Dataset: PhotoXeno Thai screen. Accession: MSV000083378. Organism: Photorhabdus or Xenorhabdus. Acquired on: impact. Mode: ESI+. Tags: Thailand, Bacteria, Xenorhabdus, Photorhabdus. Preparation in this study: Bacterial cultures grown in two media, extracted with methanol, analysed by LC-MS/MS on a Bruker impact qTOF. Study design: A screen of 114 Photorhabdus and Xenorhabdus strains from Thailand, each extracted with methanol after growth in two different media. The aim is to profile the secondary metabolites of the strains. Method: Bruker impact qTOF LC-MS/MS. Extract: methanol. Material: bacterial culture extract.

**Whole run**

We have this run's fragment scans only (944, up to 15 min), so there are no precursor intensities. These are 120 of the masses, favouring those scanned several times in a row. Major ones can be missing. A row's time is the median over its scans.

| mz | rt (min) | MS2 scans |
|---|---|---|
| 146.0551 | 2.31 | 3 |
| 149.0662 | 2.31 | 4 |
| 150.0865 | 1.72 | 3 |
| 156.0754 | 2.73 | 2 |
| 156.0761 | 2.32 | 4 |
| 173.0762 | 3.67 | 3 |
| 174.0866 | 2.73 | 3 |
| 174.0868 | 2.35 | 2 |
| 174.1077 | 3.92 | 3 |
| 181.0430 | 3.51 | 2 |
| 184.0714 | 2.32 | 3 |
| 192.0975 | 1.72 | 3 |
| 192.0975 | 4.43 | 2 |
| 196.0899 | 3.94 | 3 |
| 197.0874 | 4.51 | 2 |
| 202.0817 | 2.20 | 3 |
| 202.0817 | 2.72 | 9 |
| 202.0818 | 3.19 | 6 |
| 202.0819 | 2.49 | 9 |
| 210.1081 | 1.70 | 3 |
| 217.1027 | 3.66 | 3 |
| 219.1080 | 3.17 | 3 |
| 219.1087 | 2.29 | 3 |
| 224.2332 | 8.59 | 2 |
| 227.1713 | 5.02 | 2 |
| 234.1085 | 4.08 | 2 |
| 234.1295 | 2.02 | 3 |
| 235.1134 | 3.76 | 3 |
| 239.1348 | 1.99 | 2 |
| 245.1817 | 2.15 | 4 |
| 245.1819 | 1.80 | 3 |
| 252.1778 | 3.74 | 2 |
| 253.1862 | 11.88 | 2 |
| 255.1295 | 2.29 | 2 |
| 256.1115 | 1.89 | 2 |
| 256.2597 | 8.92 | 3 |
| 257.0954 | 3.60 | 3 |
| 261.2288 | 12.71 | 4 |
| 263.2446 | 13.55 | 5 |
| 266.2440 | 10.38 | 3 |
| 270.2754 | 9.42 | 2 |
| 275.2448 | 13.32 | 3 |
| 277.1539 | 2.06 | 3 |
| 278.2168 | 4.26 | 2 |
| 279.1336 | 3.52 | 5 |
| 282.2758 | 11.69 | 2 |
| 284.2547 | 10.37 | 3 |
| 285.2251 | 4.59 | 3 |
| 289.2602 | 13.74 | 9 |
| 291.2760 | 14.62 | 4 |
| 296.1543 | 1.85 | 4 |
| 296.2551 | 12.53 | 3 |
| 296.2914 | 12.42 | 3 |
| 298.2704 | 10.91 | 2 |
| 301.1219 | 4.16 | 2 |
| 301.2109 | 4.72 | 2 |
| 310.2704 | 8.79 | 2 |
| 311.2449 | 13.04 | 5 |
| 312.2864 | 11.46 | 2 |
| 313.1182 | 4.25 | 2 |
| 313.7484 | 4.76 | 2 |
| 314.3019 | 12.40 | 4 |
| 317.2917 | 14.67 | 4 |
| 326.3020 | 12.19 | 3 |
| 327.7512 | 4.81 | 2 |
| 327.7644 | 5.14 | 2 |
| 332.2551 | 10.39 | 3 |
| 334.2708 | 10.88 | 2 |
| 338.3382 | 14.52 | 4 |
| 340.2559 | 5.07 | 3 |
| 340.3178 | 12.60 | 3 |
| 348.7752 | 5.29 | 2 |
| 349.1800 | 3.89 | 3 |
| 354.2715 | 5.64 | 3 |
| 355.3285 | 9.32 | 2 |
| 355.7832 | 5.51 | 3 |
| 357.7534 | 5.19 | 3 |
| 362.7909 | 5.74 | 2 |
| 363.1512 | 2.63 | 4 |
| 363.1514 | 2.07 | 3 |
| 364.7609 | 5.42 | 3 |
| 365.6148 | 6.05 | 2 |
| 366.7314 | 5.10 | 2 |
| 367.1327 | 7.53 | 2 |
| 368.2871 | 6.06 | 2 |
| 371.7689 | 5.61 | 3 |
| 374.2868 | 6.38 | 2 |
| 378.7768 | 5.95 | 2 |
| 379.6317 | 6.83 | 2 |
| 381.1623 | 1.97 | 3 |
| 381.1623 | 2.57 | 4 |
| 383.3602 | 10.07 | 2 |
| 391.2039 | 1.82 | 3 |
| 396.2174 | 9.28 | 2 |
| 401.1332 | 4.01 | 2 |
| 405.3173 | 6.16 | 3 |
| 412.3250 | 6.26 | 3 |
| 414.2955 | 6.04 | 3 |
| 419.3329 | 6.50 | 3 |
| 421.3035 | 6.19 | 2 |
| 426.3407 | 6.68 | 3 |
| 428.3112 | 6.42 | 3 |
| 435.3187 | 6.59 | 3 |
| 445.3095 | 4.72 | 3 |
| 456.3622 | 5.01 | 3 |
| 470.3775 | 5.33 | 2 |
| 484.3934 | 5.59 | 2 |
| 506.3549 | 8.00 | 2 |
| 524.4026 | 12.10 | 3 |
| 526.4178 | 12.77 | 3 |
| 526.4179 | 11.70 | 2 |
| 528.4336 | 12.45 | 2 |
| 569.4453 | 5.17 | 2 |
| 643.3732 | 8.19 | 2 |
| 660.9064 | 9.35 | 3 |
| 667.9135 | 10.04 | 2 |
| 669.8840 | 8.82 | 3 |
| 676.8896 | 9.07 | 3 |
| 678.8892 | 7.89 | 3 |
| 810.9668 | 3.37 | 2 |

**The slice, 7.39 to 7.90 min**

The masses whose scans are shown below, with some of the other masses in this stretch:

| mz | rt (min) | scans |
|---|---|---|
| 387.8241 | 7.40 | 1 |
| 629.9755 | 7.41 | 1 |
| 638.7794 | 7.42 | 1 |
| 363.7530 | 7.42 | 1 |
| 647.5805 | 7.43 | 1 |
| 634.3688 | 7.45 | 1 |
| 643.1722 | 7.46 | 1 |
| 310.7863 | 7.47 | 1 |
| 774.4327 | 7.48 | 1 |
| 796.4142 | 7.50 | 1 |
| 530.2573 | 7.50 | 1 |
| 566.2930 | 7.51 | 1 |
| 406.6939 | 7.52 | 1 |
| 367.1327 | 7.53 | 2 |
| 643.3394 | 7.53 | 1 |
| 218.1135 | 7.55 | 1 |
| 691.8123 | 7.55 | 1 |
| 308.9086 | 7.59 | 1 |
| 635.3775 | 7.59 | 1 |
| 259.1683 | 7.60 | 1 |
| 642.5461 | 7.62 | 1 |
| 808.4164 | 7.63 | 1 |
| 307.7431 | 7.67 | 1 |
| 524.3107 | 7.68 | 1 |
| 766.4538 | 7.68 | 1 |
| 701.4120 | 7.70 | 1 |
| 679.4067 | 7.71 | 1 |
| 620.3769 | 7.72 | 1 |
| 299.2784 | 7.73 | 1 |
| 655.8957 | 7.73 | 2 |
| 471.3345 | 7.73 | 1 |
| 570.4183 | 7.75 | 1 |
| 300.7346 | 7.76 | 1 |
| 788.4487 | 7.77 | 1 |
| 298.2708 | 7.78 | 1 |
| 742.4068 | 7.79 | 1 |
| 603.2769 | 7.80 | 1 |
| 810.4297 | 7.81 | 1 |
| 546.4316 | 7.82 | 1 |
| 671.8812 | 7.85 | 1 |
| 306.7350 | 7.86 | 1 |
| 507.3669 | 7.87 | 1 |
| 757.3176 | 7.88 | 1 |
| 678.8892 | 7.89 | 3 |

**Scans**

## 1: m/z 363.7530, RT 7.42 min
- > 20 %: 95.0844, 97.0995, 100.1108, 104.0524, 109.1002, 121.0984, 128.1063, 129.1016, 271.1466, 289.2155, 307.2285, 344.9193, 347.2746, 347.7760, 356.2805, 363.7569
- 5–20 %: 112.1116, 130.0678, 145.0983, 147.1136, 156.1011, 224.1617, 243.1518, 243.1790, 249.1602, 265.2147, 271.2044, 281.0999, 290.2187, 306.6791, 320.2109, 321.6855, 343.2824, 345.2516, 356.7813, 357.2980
Low-mass fragments fit 112.1116 C7H14N+, 100.1108 C6H14N+, 97.0995 C7H13+.

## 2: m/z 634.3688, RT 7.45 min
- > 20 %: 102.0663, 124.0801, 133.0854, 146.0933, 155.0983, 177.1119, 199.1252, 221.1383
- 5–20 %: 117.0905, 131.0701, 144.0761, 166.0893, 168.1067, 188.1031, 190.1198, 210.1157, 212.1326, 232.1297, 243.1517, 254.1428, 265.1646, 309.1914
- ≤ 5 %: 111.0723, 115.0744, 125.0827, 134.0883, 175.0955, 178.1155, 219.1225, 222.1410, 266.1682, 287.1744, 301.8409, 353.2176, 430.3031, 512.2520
Ion formula probably C34H53KN5O4+. This ion alone may not settle the call. Estimated probability 0.70.
Peak assignments: 102.0663: C3H8N3O+; 117.0905: C6H13O2+; 131.0701: C6H11O3+; 144.0761: C5H10N3O2+; 188.1031: C7H14N3O3+; 212.1326: C5H18N5O4+; 243.1517: C15H24K+

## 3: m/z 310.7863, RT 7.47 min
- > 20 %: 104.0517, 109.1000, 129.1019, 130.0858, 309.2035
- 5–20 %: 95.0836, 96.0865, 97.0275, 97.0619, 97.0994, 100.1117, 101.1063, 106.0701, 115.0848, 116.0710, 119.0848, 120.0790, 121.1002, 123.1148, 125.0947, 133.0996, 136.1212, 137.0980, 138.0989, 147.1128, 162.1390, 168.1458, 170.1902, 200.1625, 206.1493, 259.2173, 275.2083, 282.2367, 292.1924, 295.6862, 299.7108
Low-mass fragments fit 101.1063 C5H13N2+, 100.1117 C6H14N+, 97.0994 C7H13+.

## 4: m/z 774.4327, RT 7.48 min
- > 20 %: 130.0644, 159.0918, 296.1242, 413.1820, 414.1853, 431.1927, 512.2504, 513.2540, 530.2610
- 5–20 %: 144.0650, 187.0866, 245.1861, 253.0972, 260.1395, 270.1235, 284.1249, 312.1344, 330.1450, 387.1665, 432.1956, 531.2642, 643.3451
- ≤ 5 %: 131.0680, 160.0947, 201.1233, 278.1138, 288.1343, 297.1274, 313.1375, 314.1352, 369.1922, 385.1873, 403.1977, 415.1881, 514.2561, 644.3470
C38H60N7O10+; most likely C38H59N7O10 as [M+H]+. No structure assigned. Estimated probability 0.80.
Peak assignments: 130.0644: C9H8N+; 144.0650: C6H10NO3+; 159.0918: C10H11N2+; 187.0866: C11H11N2O+; 530.2610: C26H36N5O7+

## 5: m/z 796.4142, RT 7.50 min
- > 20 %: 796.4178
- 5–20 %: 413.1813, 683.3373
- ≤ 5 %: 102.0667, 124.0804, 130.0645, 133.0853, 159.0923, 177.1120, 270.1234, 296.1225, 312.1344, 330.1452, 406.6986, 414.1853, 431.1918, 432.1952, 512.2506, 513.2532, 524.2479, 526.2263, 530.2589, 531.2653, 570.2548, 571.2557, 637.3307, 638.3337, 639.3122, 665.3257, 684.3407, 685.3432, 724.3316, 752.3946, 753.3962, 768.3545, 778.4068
Comes out with scan 4, and together they fit one molecule, C38H59N7O10, as [M+H]+ there and [M+Na]+ here. The ion is then C38H59N7NaO10+.
Peak assignments: 102.0667: C3H8N3O+; 130.0645: C9H8N+; 159.0923: C10H11N2+; 724.3316: C33H47N7NaO10+ loss of C5H12; 778.4068: C38H57N7NaO9+ loss of H2O; 796.4178: C38H59N7NaO10+ precursor

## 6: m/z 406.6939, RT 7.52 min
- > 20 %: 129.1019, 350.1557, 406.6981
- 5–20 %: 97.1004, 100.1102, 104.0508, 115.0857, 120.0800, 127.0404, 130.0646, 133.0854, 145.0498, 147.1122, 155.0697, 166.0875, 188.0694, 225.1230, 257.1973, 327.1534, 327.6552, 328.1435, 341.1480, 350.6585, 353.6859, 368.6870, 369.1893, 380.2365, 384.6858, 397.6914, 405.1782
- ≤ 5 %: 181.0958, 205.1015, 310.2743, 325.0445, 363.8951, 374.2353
Low-mass fragments fit 115.0857 C5H11N2O+, 100.1102 C6H14N+, 97.1004 C7H13+.

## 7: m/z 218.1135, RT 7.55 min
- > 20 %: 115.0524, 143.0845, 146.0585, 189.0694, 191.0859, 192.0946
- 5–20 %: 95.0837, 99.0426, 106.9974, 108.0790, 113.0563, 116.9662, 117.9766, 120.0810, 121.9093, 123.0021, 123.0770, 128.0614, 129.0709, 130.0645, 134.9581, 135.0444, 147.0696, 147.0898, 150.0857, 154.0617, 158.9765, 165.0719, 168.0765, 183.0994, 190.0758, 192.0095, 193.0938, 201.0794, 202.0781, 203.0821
Ion formula probably C11H17NNaO2+. This ion alone may not settle the call. Much of the strong signal is not assigned to this ion.

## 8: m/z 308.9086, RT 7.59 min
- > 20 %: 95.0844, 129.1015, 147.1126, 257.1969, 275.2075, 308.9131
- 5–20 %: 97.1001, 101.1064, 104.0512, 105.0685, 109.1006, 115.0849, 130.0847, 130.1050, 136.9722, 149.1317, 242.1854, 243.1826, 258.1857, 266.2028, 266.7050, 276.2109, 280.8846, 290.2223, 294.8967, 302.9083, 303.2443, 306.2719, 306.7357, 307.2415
Low-mass fragments fit 101.1064 C5H13N2+, 97.1001 C7H13+.

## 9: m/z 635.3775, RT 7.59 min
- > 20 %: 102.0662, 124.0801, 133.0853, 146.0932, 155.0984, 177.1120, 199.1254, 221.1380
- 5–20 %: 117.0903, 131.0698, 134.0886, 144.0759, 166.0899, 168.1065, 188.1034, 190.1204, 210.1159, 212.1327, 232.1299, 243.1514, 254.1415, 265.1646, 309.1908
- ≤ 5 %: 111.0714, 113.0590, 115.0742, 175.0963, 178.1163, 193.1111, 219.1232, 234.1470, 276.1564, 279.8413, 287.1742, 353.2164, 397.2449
Likely HO-PEG14-OH, OCCOCCOCCOCCOCCOCCOCCOCCOCCOCCOCCOCCOCCOCCO or a close isomer (C28H58O15, [M+H]+). Estimated probability 0.88. Class: Organooxygen compounds.
Peak assignments: 117.0903: C6H13O2+; 131.0698: C6H11O3+; 133.0853: C6H13O3+; 177.1120: C8H17O4+; 221.1380: C10H21O5+; 265.1646: C12H25O6+; 309.1908: C14H29O7+
Chance of each structure for C28H58O15 [M+H]+: HO-PEG14-OH, OCCOCCOCCOCCOCCOCCOCCOCCOCCOCCOCCOCCOCCOCCO 48%; other 52%

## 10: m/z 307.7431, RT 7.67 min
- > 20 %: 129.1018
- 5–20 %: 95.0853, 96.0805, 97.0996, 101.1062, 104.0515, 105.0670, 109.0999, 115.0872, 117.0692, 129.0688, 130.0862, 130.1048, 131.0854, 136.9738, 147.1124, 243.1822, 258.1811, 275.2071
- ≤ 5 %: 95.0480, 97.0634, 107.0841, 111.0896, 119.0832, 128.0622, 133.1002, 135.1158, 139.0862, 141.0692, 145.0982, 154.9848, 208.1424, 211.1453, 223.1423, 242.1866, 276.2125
Low-mass fragments fit 101.1062 C5H13N2+, 97.0996 C7H13+.

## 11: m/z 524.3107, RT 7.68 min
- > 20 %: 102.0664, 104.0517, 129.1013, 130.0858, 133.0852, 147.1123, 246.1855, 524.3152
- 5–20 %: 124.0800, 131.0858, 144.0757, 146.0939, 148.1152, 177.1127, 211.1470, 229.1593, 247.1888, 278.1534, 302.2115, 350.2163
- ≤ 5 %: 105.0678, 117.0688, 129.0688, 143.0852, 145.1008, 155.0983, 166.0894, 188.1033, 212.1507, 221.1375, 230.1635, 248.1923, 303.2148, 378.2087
Ranked ion formulas (unconfirmed): C27H46N3O5S+, score 0.10.

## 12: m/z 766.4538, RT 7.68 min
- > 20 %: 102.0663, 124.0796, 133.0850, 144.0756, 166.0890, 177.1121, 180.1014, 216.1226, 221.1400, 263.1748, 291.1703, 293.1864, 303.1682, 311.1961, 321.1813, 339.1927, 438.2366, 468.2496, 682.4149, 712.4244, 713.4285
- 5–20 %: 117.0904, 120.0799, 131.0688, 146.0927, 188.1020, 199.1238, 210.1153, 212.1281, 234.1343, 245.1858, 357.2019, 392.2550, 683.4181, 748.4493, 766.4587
Precursor loses H2O to 748.4493, 3 H2O to 712.4244.

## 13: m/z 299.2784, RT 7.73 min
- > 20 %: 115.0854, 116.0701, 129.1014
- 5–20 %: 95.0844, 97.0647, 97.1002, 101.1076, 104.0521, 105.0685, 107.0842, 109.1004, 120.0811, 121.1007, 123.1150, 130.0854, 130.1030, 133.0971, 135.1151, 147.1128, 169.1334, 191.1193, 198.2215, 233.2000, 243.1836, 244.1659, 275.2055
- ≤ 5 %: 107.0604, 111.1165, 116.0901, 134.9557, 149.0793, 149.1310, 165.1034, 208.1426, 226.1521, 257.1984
Low-mass fragments fit 115.0854 C5H11N2O+, 101.1076 C5H13N2+, 97.1002 C7H13+. Ranked ion formulas (unconfirmed): C16H35N4O+, score 0.12.

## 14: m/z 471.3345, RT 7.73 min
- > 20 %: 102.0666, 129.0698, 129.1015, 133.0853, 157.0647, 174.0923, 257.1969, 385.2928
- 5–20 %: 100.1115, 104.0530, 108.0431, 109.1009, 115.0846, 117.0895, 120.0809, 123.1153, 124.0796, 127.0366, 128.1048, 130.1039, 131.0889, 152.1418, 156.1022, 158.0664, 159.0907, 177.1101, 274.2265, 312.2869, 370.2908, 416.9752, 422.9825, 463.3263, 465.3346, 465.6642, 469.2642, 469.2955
Low-mass fragments fit 115.0846 C5H11N2O+, 100.1115 C6H14N+.

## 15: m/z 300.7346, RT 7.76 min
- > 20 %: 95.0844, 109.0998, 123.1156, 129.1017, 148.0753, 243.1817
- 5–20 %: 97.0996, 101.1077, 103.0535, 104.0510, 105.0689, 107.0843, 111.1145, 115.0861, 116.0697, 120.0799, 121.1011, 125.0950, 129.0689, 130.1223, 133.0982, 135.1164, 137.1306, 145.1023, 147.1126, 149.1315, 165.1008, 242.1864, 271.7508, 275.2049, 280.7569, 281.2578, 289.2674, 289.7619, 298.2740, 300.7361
Low-mass fragments fit 97.0996 C7H13+.

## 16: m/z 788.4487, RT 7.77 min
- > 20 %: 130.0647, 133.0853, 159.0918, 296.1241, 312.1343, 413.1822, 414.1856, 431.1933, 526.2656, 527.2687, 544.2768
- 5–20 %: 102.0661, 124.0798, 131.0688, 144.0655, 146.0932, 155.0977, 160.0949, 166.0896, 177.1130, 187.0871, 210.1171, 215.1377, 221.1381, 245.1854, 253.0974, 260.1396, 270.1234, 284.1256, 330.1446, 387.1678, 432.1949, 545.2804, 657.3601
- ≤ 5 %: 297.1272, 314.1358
Ion formula probably C39H62N7O10+. Estimated probability 0.63.
Peak assignments: 102.0661: C3H8N3O+; 130.0647: C9H8N+; 144.0655: C6H10NO3+; 159.0918: C10H11N2+; 187.0871: C11H11N2O+; 210.1171: C5H16N5O4+; 215.1377: C10H19N2O3+; 245.1854: C12H25N2O3+

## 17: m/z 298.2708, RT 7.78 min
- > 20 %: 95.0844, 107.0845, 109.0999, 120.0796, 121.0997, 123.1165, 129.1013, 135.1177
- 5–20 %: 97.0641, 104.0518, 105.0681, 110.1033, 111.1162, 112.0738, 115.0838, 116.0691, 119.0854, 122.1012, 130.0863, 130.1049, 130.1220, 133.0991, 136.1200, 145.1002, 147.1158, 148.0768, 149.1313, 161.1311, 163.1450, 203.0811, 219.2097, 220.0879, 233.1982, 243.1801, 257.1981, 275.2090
Ion formula probably C18H36NO2+. This scan alone may not settle the call. Estimated probability 0.87.
Peak assignments: 95.0844: C7H11+; 97.0641: C6H9O+; 105.0681: C8H9+; 107.0845: C8H11+; 109.0999: C8H13+; 111.1162: C8H15+; 112.0738: C6H10NO+; 116.0691: C5H10NO2+; 119.0854: C9H11+; 120.0796: C8H10N+; 121.0997: C9H13+; 123.1165: C9H15+; 130.0863: C6H12NO2+; 130.1220: C7H16NO+; 133.0991: C10H13+; 135.1177: C10H15+; 145.1002: C11H13+; 147.1158: C11H15+; 149.1313: C11H17+; 161.1311: C12H17+; 219.2097: C16H27+

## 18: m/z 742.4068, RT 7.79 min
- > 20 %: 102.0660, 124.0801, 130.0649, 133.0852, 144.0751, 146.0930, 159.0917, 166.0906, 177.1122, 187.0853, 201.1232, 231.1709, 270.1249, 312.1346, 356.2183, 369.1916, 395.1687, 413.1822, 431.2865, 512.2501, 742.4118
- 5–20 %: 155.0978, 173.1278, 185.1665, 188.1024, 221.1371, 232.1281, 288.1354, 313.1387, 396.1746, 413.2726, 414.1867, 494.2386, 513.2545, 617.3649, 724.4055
C37H56N7O9+; most likely C37H55N7O9 as [M+H]+. No structure assigned. Estimated probability 0.82. Class: Peptidomimetics. This scan alone may not settle the call.
Peak assignments: 102.0660: C3H8N3O+; 130.0649: C9H8N+; 144.0751: C5H10N3O2+; 159.0917: C10H11N2+; 173.1278: C8H17N2O2+; 187.0853: C11H11N2O+; 188.1024: C7H14N3O3+; 201.1232: C9H17N2O3+; 512.2501: C26H34N5O6+; 724.4055: C37H54N7O8+ loss of H2O; 742.4118: C37H56N7O9+ precursor

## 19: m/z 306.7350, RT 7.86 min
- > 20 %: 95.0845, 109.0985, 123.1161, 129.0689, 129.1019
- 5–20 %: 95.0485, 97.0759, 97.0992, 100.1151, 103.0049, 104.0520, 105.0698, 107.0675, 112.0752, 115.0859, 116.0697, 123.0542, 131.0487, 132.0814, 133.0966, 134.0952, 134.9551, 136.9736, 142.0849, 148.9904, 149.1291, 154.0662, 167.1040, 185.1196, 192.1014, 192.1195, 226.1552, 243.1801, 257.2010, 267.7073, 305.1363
Low-mass fragments fit 97.0992 C7H13+.

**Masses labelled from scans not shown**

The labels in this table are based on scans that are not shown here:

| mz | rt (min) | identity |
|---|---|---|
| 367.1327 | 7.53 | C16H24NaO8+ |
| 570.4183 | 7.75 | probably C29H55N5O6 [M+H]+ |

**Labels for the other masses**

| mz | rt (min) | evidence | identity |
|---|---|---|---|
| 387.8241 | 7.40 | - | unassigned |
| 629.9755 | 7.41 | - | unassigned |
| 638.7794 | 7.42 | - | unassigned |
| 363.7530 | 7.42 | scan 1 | unassigned |
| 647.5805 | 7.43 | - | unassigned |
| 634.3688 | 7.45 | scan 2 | tentatively C34H53KN5O4+ |
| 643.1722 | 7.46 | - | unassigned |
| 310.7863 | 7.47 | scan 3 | unassigned |
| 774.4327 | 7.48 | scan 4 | probably C38H59N7O10 [M+H]+ |
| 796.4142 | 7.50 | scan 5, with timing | probably [M+Na]+ of the molecule that gives 774.4327 (C38H59N7O10) |
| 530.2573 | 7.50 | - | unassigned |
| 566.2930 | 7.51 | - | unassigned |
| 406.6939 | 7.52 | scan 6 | unassigned |
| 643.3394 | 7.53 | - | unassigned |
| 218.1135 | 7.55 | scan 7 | tentatively C11H17NNaO2+ (the spectrum may be mixed) |
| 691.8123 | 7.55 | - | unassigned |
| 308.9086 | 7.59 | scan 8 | unassigned |
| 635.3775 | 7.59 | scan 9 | likely HO-PEG14-OH or an isomer, C28H58O15 [M+H]+, usually a lab contaminant |
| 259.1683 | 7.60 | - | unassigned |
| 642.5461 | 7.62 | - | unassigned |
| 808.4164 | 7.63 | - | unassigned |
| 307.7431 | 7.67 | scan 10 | unassigned |
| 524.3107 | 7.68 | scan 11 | unassigned |
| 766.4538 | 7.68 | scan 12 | unassigned |
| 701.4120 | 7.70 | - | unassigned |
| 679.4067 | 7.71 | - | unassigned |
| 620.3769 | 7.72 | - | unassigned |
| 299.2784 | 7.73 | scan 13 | unassigned |
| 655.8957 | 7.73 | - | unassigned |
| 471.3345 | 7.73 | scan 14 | unassigned |
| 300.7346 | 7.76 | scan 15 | unassigned |
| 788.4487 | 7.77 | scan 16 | tentatively C39H62N7O10+ |
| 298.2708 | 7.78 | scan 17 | tentatively C18H36NO2+ |
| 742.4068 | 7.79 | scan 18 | probably C37H55N7O9 [M+H]+ |
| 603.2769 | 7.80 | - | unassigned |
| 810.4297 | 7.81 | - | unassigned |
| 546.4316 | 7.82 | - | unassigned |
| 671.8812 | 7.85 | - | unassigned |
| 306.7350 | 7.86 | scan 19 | unassigned |
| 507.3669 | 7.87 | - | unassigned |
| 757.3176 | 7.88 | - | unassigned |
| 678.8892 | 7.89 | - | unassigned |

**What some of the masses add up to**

- At 7.48 min, 2 masses probably come from one molecule, C38H59N7O10: 774.4327 [M+H]+ and 796.4142 [M+Na]+.